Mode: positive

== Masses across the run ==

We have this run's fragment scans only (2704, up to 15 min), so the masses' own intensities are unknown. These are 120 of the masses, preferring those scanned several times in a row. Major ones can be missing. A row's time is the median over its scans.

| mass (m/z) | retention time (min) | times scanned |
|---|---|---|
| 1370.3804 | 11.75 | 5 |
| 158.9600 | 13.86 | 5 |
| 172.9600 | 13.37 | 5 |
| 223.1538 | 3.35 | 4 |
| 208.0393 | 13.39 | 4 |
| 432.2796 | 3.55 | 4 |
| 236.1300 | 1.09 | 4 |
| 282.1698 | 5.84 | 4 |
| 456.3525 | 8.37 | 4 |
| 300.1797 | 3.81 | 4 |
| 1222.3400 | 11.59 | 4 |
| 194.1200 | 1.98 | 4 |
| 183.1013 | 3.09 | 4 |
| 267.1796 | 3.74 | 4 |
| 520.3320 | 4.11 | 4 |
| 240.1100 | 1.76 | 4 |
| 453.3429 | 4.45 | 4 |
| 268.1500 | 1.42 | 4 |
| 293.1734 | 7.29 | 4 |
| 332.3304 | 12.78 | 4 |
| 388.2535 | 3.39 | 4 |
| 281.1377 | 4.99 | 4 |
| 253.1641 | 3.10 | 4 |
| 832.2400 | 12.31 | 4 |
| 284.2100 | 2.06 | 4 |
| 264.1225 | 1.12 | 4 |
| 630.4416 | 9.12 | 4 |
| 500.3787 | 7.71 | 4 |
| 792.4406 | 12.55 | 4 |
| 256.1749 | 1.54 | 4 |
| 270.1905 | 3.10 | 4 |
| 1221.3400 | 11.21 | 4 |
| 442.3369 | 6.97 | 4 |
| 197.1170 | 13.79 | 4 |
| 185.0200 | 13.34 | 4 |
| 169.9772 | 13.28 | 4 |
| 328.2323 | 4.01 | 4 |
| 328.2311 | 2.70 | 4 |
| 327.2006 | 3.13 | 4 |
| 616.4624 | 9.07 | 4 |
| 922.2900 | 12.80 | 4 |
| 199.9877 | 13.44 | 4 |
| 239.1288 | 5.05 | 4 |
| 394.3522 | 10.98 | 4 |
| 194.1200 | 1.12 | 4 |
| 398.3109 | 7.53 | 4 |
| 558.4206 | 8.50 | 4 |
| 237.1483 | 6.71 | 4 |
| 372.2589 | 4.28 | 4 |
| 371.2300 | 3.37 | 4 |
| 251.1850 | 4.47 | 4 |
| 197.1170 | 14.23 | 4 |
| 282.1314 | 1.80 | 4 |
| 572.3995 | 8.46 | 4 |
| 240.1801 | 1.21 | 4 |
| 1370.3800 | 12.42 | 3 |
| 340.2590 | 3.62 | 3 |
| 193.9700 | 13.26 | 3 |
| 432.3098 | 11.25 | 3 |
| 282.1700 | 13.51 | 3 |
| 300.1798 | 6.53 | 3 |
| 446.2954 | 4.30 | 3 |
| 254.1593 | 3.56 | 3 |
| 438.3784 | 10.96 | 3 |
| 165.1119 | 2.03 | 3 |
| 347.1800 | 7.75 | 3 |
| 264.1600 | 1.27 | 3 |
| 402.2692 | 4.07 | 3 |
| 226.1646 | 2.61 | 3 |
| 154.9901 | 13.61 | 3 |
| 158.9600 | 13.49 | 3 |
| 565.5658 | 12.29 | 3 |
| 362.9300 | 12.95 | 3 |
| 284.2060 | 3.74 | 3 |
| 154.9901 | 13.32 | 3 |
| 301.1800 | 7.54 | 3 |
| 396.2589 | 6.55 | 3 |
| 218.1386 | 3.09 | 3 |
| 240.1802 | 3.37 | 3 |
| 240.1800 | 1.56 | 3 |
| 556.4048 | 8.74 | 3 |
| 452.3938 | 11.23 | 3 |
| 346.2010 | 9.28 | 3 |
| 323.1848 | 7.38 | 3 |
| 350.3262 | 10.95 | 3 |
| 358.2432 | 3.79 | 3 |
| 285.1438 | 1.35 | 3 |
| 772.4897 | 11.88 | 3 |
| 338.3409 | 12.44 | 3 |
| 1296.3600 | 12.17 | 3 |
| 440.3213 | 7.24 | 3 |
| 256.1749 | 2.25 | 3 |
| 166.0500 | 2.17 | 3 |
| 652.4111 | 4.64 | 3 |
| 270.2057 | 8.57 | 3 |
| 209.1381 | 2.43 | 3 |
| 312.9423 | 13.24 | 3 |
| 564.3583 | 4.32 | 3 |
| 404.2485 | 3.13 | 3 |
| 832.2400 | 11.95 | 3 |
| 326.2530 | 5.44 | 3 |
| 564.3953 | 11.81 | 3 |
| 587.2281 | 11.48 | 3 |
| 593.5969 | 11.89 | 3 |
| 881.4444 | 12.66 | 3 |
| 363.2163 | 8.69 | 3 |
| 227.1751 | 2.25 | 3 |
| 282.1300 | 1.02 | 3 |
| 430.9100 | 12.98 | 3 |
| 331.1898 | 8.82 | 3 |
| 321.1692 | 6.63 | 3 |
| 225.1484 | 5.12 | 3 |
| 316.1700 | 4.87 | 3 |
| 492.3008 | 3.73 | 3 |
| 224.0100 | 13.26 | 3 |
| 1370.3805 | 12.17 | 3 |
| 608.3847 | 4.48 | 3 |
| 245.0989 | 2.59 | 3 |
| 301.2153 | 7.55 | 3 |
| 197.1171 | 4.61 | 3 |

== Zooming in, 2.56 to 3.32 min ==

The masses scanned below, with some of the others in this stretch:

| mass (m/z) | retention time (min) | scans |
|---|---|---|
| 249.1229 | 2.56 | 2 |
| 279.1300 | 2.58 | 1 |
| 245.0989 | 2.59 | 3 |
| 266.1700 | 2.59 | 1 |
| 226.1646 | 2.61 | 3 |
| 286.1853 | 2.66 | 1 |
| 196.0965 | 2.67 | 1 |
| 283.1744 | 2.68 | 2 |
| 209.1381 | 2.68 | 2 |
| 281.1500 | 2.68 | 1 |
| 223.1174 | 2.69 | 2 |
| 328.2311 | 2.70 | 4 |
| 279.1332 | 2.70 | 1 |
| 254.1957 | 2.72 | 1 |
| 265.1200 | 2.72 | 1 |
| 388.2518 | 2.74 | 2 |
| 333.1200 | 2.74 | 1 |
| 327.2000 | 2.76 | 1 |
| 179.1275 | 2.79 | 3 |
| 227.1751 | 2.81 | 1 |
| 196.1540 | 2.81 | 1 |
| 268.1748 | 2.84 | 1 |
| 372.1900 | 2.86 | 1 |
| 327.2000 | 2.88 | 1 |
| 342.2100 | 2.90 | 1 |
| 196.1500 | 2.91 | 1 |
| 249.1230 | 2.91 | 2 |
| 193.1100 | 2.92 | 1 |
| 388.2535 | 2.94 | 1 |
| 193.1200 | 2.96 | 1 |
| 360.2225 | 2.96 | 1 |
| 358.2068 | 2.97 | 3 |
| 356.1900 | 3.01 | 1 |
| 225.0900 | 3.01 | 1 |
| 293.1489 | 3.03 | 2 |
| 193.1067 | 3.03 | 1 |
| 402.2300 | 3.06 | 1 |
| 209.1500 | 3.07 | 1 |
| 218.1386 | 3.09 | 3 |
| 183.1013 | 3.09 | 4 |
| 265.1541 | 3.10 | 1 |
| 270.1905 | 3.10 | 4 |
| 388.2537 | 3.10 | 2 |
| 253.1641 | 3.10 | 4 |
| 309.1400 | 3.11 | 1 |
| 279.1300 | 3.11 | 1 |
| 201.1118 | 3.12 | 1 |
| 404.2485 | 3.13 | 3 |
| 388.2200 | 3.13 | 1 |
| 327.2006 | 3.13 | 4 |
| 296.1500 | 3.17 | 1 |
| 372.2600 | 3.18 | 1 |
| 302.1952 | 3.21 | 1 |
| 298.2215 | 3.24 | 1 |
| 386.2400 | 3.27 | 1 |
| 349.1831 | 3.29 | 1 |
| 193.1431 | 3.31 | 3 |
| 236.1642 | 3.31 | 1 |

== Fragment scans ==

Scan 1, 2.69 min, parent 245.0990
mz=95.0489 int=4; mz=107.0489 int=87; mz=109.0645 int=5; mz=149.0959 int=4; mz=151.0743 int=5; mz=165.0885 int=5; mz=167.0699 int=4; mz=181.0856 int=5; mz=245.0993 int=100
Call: Likely formula C9H18O6 ([M+Na]+, ion C9H18NaO6+). This ion alone may not settle the call. Estimated probability 0.79.
Assigned peaks: 95.0489 C6H7O+; 107.0489 C7H7O+; 109.0645 C7H9O+; 151.0743 C9H11O2+; 165.0885 C8H14NaO2+; 167.0699 C9H11O3+; 245.0993 C9H18NaO6+ precursor

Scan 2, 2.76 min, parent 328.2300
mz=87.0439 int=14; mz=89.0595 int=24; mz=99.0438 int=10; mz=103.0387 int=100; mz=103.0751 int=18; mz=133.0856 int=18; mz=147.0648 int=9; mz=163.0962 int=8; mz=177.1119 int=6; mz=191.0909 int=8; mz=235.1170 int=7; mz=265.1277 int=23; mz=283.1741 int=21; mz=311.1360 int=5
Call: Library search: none. No confident formula. Fragments with one fitting formula: 103.0751 C5H11O2+, 103.0387 C4H7O3+, 99.0438 C5H7O2+, 89.0595 C4H9O2+, 87.0439 C4H7O2+.

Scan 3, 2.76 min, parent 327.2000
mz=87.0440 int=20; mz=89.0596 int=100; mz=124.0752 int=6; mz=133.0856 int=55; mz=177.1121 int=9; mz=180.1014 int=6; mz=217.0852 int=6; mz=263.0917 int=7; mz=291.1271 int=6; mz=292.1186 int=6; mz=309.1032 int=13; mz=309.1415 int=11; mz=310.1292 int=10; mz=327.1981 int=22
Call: [M+H]+ of C14H30O8; a weak lead is heptaethylene glycol, OCCOCCOCCOCCOCCOCCOCCO or something close to it. Estimated probability 0.68.
Candidates for C14H30O8 [M+H]+, with the chance of each: heptaethylene glycol, OCCOCCOCCOCCOCCOCCOCCO: 0.13; not listed: 0.87
Assigned peaks: 87.0440 C4H7O2+; 89.0596 C4H9O2+; 177.1121 C8H17O4+; 327.1981 C14H31O8+ precursor

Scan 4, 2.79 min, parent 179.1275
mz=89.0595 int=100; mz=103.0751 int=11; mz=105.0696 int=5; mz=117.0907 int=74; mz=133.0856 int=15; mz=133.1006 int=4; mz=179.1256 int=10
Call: [M+H]+ of C8H18O4; a weak lead is 2-[2-(2-Ethoxyethoxy)ethoxy]ethanol, CCOCCOCCOCCO or something close to it. Estimated probability 0.56.
Candidates for C8H18O4 [M+H]+, with the chance of each: 2-[2-(2-Ethoxyethoxy)ethoxy]ethanol, CCOCCOCCOCCO: 0.28; not listed: 0.72
Assigned peaks: 89.0595 C4H9O2+; 103.0751 C5H11O2+; 117.0907 C6H13O2+; 179.1256 C8H19O4+ precursor

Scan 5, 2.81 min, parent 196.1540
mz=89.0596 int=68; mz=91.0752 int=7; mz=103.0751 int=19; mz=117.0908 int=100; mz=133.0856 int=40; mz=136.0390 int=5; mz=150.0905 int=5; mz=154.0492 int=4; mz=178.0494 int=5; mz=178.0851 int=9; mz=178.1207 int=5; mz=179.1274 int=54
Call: Appears at about the same time as scan 4, and together they fit one molecule, C8H18O4, as [M+H]+ there and [M+NH4]+ here. [M+NH4]+ of C8H18O4, probably 2-[2-(2-Ethoxyethoxy)ethoxy]ethanol, CCOCCOCCOCCO. Estimated probability 0.72. Class: Organooxygen compounds.
Candidates for C8H18O4 [M+NH4]+, with the chance of each: 2-[2-(2-Ethoxyethoxy)ethoxy]ethanol, CCOCCOCCOCCO: 0.72; not listed: 0.28
Assigned peaks: 89.0596 C4H9O2+; 91.0752 C4H11O2+; 103.0751 C5H11O2+ (*COCCOCC); 117.0908 C6H13O2+ (*CCOCCOCC); 179.1274 C8H19O4+

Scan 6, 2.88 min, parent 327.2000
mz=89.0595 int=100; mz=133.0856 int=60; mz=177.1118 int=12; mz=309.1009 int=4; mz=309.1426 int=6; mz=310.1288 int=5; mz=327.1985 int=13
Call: Likely heptaethylene glycol, OCCOCCOCCOCCOCCOCCOCCO or a close isomer (C14H30O8, [M+H]+). Estimated probability 0.70.
Candidates for C14H30O8 [M+H]+, with the chance of each: heptaethylene glycol, OCCOCCOCCOCCOCCOCCOCCO: 0.14; not listed: 0.86
Assigned peaks: 89.0595 C4H9O2+; 177.1118 C8H17O4+; 327.1985 C14H31O8+ precursor

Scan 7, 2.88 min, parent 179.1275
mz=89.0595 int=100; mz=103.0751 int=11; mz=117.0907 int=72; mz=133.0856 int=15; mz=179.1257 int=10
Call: Comes out with scan 5, and the two masses fit one molecule, C8H18O4, as [M+NH4]+ there and [M+H]+ here. Tentatively 2-[2-(2-Ethoxyethoxy)ethoxy]ethanol, CCOCCOCCOCCO (C8H18O4, [M+H]+). Estimated probability 0.60.
Candidates for C8H18O4 [M+H]+, with the chance of each: 2-[2-(2-Ethoxyethoxy)ethoxy]ethanol, CCOCCOCCOCCO: 0.60; 2-(2-(2-ethoxyethoxy)ethoxy)ethanol, COCCOCCOCCOC: 0.10; not listed: 0.30
Assigned peaks: 89.0595 C4H9O2+; 103.0751 C5H11O2+; 117.0907 C6H13O2+; 179.1257 C8H19O4+ precursor

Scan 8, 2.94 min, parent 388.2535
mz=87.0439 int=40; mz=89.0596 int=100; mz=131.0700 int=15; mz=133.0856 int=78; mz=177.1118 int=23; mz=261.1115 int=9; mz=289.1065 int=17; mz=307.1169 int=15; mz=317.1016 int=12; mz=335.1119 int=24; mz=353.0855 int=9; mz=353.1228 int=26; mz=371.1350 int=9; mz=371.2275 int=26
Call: Likely formula C16H34O9 ([M+NH4]+, ion C16H38NO9+). Estimated probability 0.83. Class: Organooxygen compounds. A better scan would help confirm this.
Assigned peaks: 87.0439 C4H7O2+; 89.0596 C4H9O2+; 131.0700 C6H11O3+; 177.1118 C8H17O4+; 371.2275 C16H35O9+

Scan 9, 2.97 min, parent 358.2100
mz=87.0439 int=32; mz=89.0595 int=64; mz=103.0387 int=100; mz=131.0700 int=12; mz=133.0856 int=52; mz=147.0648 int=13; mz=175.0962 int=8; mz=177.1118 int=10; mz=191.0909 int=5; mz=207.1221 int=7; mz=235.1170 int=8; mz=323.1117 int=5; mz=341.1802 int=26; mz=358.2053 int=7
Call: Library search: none. No confident formula. Fragments with one fitting formula: 147.0648 C6H11O4+, 131.0700 C6H11O3+, 103.0387 C4H7O3+, 89.0595 C4H9O2+, 87.0439 C4H7O2+.

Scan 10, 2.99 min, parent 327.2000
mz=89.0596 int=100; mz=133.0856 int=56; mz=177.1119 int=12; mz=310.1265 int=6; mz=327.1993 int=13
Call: Likely heptaethylene glycol, OCCOCCOCCOCCOCCOCCOCCO or a close isomer (C14H30O8, [M+H]+). Estimated probability 0.70.
Candidates for C14H30O8 [M+H]+, with the chance of each: heptaethylene glycol, OCCOCCOCCOCCOCCOCCOCCO: 0.14; not listed: 0.86
Assigned peaks: 89.0596 C4H9O2+; 177.1119 C8H17O4+; 327.1993 C14H31O8+ precursor

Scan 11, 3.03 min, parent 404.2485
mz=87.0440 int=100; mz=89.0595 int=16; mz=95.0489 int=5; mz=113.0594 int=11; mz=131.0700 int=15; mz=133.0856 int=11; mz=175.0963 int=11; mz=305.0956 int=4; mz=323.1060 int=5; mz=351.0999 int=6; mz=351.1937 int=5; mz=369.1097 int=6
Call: Ion formula probably C16H38NO10+. This ion alone may not settle the call. Estimated probability 0.55.
Assigned peaks: 87.0440 C4H7O2+; 89.0595 C4H9O2+; 95.0489 C6H7O+; 113.0594 C6H9O2+; 131.0700 C6H11O3+; 175.0963 C8H15O4+

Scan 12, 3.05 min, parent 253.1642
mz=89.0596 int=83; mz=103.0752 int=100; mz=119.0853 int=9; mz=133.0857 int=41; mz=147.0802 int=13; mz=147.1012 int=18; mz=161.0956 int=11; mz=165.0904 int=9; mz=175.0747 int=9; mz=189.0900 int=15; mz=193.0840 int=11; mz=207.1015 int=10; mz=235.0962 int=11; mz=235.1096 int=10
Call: [M+H]+ of C11H24O6; a weak lead is 2,5,8,11,14-Pentaoxahexadecan-16-ol, COCCOCCOCCOCCOCCO or something close to it. Estimated probability 0.55. Class: Organooxygen compounds.
Candidates for C11H24O6 [M+H]+, with the chance of each: 2,5,8,11,14-Pentaoxahexadecan-16-ol, COCCOCCOCCOCCOCCO: 0.21; not listed: 0.79
Assigned peaks: 89.0596 C4H9O2+; 103.0752 C5H11O2+; 119.0853 C9H11+; 147.1012 C7H15O3+; 165.0904 C10H13O2+

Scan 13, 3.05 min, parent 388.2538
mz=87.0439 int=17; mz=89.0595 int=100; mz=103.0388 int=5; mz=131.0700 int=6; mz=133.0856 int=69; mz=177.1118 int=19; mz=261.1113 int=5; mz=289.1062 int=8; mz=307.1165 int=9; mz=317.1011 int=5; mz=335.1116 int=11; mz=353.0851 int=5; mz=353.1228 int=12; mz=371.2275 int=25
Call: [M+NH4]+ of C16H34O9, probably Octaethylene glycol, OCCOCCOCCOCCOCCOCCOCCOCCO. Estimated probability 0.88. Class: Organooxygen compounds.
Candidates for C16H34O9 [M+NH4]+, with the chance of each: Octaethylene glycol, OCCOCCOCCOCCOCCOCCOCCOCCO: 0.88; not listed: 0.12
Assigned peaks: 87.0439 C4H7O2+; 89.0595 C4H9O2+ (*CCOCCO); 103.0388 C4H7O3+; 131.0700 C6H11O3+; 177.1118 C8H17O4+ (*CCOCCOCCOCCO); 371.2275 C16H35O9+

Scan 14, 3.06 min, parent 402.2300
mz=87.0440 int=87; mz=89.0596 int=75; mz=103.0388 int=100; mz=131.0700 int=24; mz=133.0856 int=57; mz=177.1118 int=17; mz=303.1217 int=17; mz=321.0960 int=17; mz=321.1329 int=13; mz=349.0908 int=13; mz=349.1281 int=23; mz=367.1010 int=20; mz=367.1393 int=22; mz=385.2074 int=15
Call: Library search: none. Candidate ion formulas, none certain: C20H36NO5S+, score 0.67. Assuming C20H36NO5S+: fragment formulas: 131.0700 C6H11O3+, 103.0388 C4H7O3+, 87.0440 C4H7O2+.

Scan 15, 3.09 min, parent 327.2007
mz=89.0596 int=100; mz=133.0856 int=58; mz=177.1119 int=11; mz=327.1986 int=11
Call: [M+H]+ of C14H30O8; a weak lead is heptaethylene glycol, OCCOCCOCCOCCOCCOCCOCCO or something close to it. Estimated probability 0.70.
Candidates for C14H30O8 [M+H]+, with the chance of each: heptaethylene glycol, OCCOCCOCCOCCOCCOCCOCCO: 0.14; not listed: 0.86
Assigned peaks: 89.0596 C4H9O2+; 177.1119 C8H17O4+; 327.1986 C14H31O8+ precursor

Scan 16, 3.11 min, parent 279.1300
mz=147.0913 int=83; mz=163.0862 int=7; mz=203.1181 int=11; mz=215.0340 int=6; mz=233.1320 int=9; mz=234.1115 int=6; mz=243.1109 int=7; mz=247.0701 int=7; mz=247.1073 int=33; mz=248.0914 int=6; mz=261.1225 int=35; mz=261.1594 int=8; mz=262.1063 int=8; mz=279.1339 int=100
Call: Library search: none. No confident formula.

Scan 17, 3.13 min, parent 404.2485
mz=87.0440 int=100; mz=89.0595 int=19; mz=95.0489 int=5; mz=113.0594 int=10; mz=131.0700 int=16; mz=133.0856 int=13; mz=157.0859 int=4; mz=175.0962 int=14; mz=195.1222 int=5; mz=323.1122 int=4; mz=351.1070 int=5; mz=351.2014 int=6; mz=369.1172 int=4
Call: Ion formula probably C16H38NO10+. This ion alone may not settle the call. Estimated probability 0.64.
Assigned peaks: 87.0440 C4H7O2+; 89.0595 C4H9O2+; 95.0489 C6H7O+; 113.0594 C6H9O2+; 131.0700 C6H11O3+; 157.0859 C8H13O3+; 175.0962 C8H15O4+; 195.1222 C8H19O5+; 351.2014 C16H31O8+

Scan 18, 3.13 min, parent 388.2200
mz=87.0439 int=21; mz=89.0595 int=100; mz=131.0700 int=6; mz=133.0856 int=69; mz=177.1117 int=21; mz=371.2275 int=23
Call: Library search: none. No confident formula. Fragments with one fitting formula: 131.0700 C6H11O3+, 89.0595 C4H9O2+, 87.0439 C4H7O2+.

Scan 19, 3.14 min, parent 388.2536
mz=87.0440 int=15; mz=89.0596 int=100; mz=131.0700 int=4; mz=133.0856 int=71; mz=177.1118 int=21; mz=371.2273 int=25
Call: [M+NH4]+ of C16H34O9, probably Octaethylene glycol, OCCOCCOCCOCCOCCOCCOCCOCCO. Estimated probability 0.90. Class: Organooxygen compounds.
Candidates for C16H34O9 [M+NH4]+, with the chance of each: Octaethylene glycol, OCCOCCOCCOCCOCCOCCOCCOCCO: 0.90; not listed: 0.10
Assigned peaks: 87.0440 C4H7O2+; 89.0596 C4H9O2+ (*CCOCCO); 131.0700 C6H11O3+; 177.1118 C8H17O4+ (*CCOCCOCCOCCO); 371.2273 C16H35O9+

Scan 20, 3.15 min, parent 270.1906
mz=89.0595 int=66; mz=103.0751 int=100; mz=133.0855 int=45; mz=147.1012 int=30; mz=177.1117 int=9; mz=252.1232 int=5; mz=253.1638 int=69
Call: Elutes with scan 12, and together they fit one molecule, C11H24O6, as [M+H]+ there and [M+NH4]+ here. C11H24O6, seen as [M+NH4]+; assigned to 2,5,8,11,14-Pentaoxahexadecan-16-ol, COCCOCCOCCOCCOCCO. Estimated probability 0.95.
Candidates for C11H24O6 [M+NH4]+, with the chance of each: 2,5,8,11,14-Pentaoxahexadecan-16-ol, COCCOCCOCCOCCOCCO: 0.95; not listed: 0.05
Assigned peaks: 89.0595 C4H9O2+; 103.0751 C5H11O2+ (*CCOCCOC); 147.1012 C7H15O3+ (*CCOCCOCCOC); 177.1117 C8H17O4+; 253.1638 C11H25O6+

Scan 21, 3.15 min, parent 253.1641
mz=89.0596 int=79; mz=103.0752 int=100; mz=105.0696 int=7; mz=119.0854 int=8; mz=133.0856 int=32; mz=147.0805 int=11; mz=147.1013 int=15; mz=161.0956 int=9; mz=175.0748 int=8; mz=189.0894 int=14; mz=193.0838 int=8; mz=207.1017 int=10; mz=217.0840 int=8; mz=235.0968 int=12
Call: Elutes with scan 20, and the two masses fit one molecule, C11H24O6, as [M+NH4]+ there and [M+H]+ here. [M+H]+ of C11H24O6; a weak lead is 2,5,8,11,14-Pentaoxahexadecan-16-ol, COCCOCCOCCOCCOCCO or something close to it. Estimated probability 0.55. Class: Organooxygen compounds.
Candidates for C11H24O6 [M+H]+, with the chance of each: 2,5,8,11,14-Pentaoxahexadecan-16-ol, COCCOCCOCCOCCOCCO: 0.42; not listed: 0.58
Assigned peaks: 89.0596 C4H9O2+; 103.0752 C5H11O2+; 105.0696 C8H9+; 119.0854 C9H11+; 147.1013 C7H15O3+

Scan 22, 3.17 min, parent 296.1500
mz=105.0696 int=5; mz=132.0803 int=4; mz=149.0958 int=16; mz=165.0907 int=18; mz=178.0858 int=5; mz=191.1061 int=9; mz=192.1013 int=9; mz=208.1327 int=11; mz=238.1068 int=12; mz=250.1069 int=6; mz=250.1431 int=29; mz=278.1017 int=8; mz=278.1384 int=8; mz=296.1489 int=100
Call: Likely formula C15H21NO5 ([M+H]+, ion C15H22NO5+). Estimated probability 0.88.
Assigned peaks: 105.0696 C8H9+; 132.0803 C9H10N+; 149.0958 C10H13O+; 165.0907 C10H13O2+; 178.0858 C10H12NO2+; 191.1061 C12H15O2+; 192.1013 C11H14NO2+; 208.1327 C12H18NO2+; 238.1068 C12H16NO4+; 250.1069 C13H16NO4+; 250.1431 C14H20NO3+; 278.1384 C15H20NO4+; 296.1489 C15H22NO5+ precursor

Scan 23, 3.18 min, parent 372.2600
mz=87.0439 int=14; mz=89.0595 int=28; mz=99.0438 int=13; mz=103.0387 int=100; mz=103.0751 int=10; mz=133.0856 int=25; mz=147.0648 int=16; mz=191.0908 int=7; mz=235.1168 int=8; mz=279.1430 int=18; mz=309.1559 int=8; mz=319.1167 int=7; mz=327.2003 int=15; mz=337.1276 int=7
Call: Likely formula C16H34O8 ([M+NH4]+, ion C16H38NO8+). Estimated probability 0.80.
Candidates for C16H34O8 [M+NH4]+, with the chance of each: CCOCCOCCOCCOCCOCCOCCOCCO: 0.13; not listed: 0.87
Assigned peaks: 87.0439 C4H7O2+; 89.0595 C4H9O2+; 99.0438 C5H7O2+; 103.0387 C4H7O3+; 103.0751 C5H11O2+; 147.0648 C6H11O4+; 191.0908 C8H15O5+; 327.2003 C14H31O8+

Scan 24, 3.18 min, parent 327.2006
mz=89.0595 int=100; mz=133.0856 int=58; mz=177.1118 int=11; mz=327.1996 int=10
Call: [M+H]+ of C14H30O8; a weak lead is heptaethylene glycol, OCCOCCOCCOCCOCCOCCOCCO or something close to it. Estimated probability 0.70.
Candidates for C14H30O8 [M+H]+, with the chance of each: heptaethylene glycol, OCCOCCOCCOCCOCCOCCOCCO: 0.14; not listed: 0.86
Assigned peaks: 89.0595 C4H9O2+; 177.1118 C8H17O4+; 327.1996 C14H31O8+ precursor

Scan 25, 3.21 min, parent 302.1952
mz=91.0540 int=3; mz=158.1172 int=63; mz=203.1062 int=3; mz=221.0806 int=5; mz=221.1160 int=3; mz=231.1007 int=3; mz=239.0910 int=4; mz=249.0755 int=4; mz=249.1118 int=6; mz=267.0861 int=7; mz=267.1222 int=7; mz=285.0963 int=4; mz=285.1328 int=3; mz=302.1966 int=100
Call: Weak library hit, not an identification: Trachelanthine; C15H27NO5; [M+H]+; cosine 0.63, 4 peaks. Candidate ion formulas, none certain: C15H28NO5+, score 0.11. Fragments with one fitting formula: 158.1172 C8H16NO2+.

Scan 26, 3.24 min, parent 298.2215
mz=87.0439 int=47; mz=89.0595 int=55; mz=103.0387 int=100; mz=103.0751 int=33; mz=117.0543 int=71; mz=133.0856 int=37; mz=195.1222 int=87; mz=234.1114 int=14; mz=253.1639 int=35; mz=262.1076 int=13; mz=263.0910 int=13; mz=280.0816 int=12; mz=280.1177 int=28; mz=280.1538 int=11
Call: Ion formula probably C13H32NO6+. This spectrum alone may not be enough to confirm it. Estimated probability 0.53.
Assigned peaks: 87.0439 C4H7O2+; 89.0595 C4H9O2+; 103.0387 C4H7O3+; 103.0751 C5H11O2+; 117.0543 C5H9O3+; 195.1222 C8H19O5+; 253.1639 C11H25O6+

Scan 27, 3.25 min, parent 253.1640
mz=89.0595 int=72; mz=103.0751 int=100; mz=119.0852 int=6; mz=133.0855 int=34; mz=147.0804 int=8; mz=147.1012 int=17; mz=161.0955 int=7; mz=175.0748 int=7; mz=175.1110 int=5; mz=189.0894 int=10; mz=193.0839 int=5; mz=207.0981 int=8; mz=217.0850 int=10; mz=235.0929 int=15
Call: Appears at about the same time as scan 20, and the two masses fit one molecule, C11H24O6, as [M+NH4]+ there and [M+H]+ here. [M+H]+ of C11H24O6; a weak lead is 2,5,8,11,14-Pentaoxahexadecan-16-ol, COCCOCCOCCOCCOCCO or something close to it. Estimated probability 0.54. Class: Organooxygen compounds.
Candidates for C11H24O6 [M+H]+, with the chance of each: 2,5,8,11,14-Pentaoxahexadecan-16-ol, COCCOCCOCCOCCOCCO: 0.21; not listed: 0.79
Assigned peaks: 89.0595 C4H9O2+; 103.0751 C5H11O2+; 119.0852 C9H11+; 147.1012 C7H15O3+

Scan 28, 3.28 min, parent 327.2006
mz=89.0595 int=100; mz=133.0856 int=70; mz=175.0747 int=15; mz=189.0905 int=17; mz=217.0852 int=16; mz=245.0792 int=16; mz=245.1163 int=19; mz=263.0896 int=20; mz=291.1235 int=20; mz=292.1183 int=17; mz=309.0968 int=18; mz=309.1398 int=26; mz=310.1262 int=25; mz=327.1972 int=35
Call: [M+H]+ of C14H30O8; a weak lead is heptaethylene glycol, OCCOCCOCCOCCOCCOCCOCCO or something close to it. Estimated probability 0.66.
Candidates for C14H30O8 [M+H]+, with the chance of each: heptaethylene glycol, OCCOCCOCCOCCOCCOCCOCCO: 0.13; not listed: 0.87
Assigned peaks: 89.0595 C4H9O2+; 175.0747 C11H11O2+; 327.1972 C14H31O8+ precursor

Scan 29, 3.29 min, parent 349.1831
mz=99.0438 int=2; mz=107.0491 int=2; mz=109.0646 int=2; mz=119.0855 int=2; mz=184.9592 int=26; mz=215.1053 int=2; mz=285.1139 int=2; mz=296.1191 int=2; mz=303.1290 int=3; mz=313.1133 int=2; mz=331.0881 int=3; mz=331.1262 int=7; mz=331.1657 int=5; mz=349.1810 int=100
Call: Ion formula probably C14H30NaO8+. This ion alone may not settle the call.

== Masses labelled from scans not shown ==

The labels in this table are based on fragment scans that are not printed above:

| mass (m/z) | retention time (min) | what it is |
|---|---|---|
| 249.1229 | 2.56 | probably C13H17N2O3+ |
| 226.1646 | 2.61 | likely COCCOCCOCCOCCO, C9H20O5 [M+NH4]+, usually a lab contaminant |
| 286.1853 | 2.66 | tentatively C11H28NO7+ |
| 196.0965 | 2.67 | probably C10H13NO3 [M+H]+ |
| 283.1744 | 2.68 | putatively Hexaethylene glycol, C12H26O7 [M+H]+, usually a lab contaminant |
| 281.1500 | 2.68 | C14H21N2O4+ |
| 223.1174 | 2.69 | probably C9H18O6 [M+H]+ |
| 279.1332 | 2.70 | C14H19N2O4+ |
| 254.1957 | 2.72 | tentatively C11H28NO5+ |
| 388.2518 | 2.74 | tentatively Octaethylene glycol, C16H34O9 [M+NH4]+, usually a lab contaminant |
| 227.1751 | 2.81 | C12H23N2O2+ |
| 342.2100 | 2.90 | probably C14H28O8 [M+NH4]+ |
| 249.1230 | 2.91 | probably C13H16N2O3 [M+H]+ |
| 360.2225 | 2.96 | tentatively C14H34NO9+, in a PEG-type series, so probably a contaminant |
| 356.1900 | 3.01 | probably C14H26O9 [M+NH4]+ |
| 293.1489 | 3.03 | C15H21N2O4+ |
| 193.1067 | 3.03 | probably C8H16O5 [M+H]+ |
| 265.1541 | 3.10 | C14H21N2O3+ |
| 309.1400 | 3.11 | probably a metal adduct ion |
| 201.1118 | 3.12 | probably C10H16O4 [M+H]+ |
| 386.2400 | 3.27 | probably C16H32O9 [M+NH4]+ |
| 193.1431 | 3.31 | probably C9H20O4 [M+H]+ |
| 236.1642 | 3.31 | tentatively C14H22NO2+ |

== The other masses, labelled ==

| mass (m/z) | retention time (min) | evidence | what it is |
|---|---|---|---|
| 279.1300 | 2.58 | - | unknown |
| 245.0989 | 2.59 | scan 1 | probably C9H18O6 [M+Na]+ |
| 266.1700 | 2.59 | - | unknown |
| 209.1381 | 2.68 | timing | probably [M+H]+ of the molecule that gives 226.1646 (likely COCCOCCOCCOCCO), usually a lab contaminant |
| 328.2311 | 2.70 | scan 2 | unknown |
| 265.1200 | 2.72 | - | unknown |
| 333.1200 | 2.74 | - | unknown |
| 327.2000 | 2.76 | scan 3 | tentatively heptaethylene glycol or an isomer, C14H30O8 [M+H]+, usually a lab contaminant |
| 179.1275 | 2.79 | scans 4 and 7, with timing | probably [M+H]+ of the molecule that gives 196.1540 (likely 2-[2-(2-Ethoxyethoxy)ethoxy]ethanol), usually a lab contaminant |
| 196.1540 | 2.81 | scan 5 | likely 2-[2-(2-Ethoxyethoxy)ethoxy]ethanol, C8H18O4 [M+NH4]+, usually a lab contaminant |
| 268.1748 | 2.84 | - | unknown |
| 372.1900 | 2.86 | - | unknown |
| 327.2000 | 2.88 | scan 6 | likely heptaethylene glycol or an isomer, C14H30O8 [M+H]+, usually a lab contaminant |
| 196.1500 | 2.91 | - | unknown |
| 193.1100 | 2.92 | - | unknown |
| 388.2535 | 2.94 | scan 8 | probably C16H34O9 [M+NH4]+ |
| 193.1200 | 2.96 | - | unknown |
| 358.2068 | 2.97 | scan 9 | unknown |
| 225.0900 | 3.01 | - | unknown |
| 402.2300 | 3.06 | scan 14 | unknown |
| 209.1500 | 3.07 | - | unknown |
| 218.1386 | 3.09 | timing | probably [M+NH4]+ of the molecule that gives 201.1118 (C10H16O4) |
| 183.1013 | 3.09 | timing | probably [M+H-H2O]+ of the molecule that gives 201.1118 (C10H16O4) |
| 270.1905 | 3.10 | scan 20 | 2,5,8,11,14-Pentaoxahexadecan-16-ol, C11H24O6 [M+NH4]+, usually a lab contaminant |
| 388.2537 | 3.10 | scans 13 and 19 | likely Octaethylene glycol, C16H34O9 [M+NH4]+, usually a lab contaminant |
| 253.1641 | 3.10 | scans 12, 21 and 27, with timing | probably [M+H]+ of the molecule that gives 270.1905 (2,5,8,11,14-Pentaoxahexadecan-16-ol), usually a lab contaminant |
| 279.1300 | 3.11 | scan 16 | unknown |
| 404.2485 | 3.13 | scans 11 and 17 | tentatively C16H38NO10+, in a PEG-type series, so probably a contaminant |
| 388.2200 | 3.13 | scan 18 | unknown |
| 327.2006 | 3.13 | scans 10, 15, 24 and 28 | likely heptaethylene glycol or an isomer, C14H30O8 [M+H]+, usually a lab contaminant |
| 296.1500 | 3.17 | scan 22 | probably C15H21NO5 [M+H]+ |
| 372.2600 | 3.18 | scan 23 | probably C16H34O8 [M+NH4]+ |
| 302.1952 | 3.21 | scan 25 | unknown |
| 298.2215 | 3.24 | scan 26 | tentatively C13H32NO6+ |
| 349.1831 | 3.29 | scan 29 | tentatively C14H30NaO8+ |

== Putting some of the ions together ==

- At 2.61 min, 2 masses probably come from one molecule, likely COCCOCCOCCOCCO (C9H20O5), usually a lab contaminant: 226.1646 [M+NH4]+ and 209.1381 [M+H]+.
- At 2.81 min, 2 masses probably come from one molecule, likely 2-[2-(2-Ethoxyethoxy)ethoxy]ethanol (C8H18O4), usually a lab contaminant: 196.1540 [M+NH4]+ and 179.1275 [M+H]+.
- At 3.10 min, 2 masses probably come from one molecule, 2,5,8,11,14-Pentaoxahexadecan-16-ol (C11H24O6), usually a lab contaminant: 270.1905 [M+NH4]+ and 253.1641 [M+H]+.
- At 3.12 min, 3 masses probably come from one molecule, C10H16O4: 201.1118 [M+H]+, 218.1386 [M+NH4]+ and 183.1013 [M+H-H2O]+.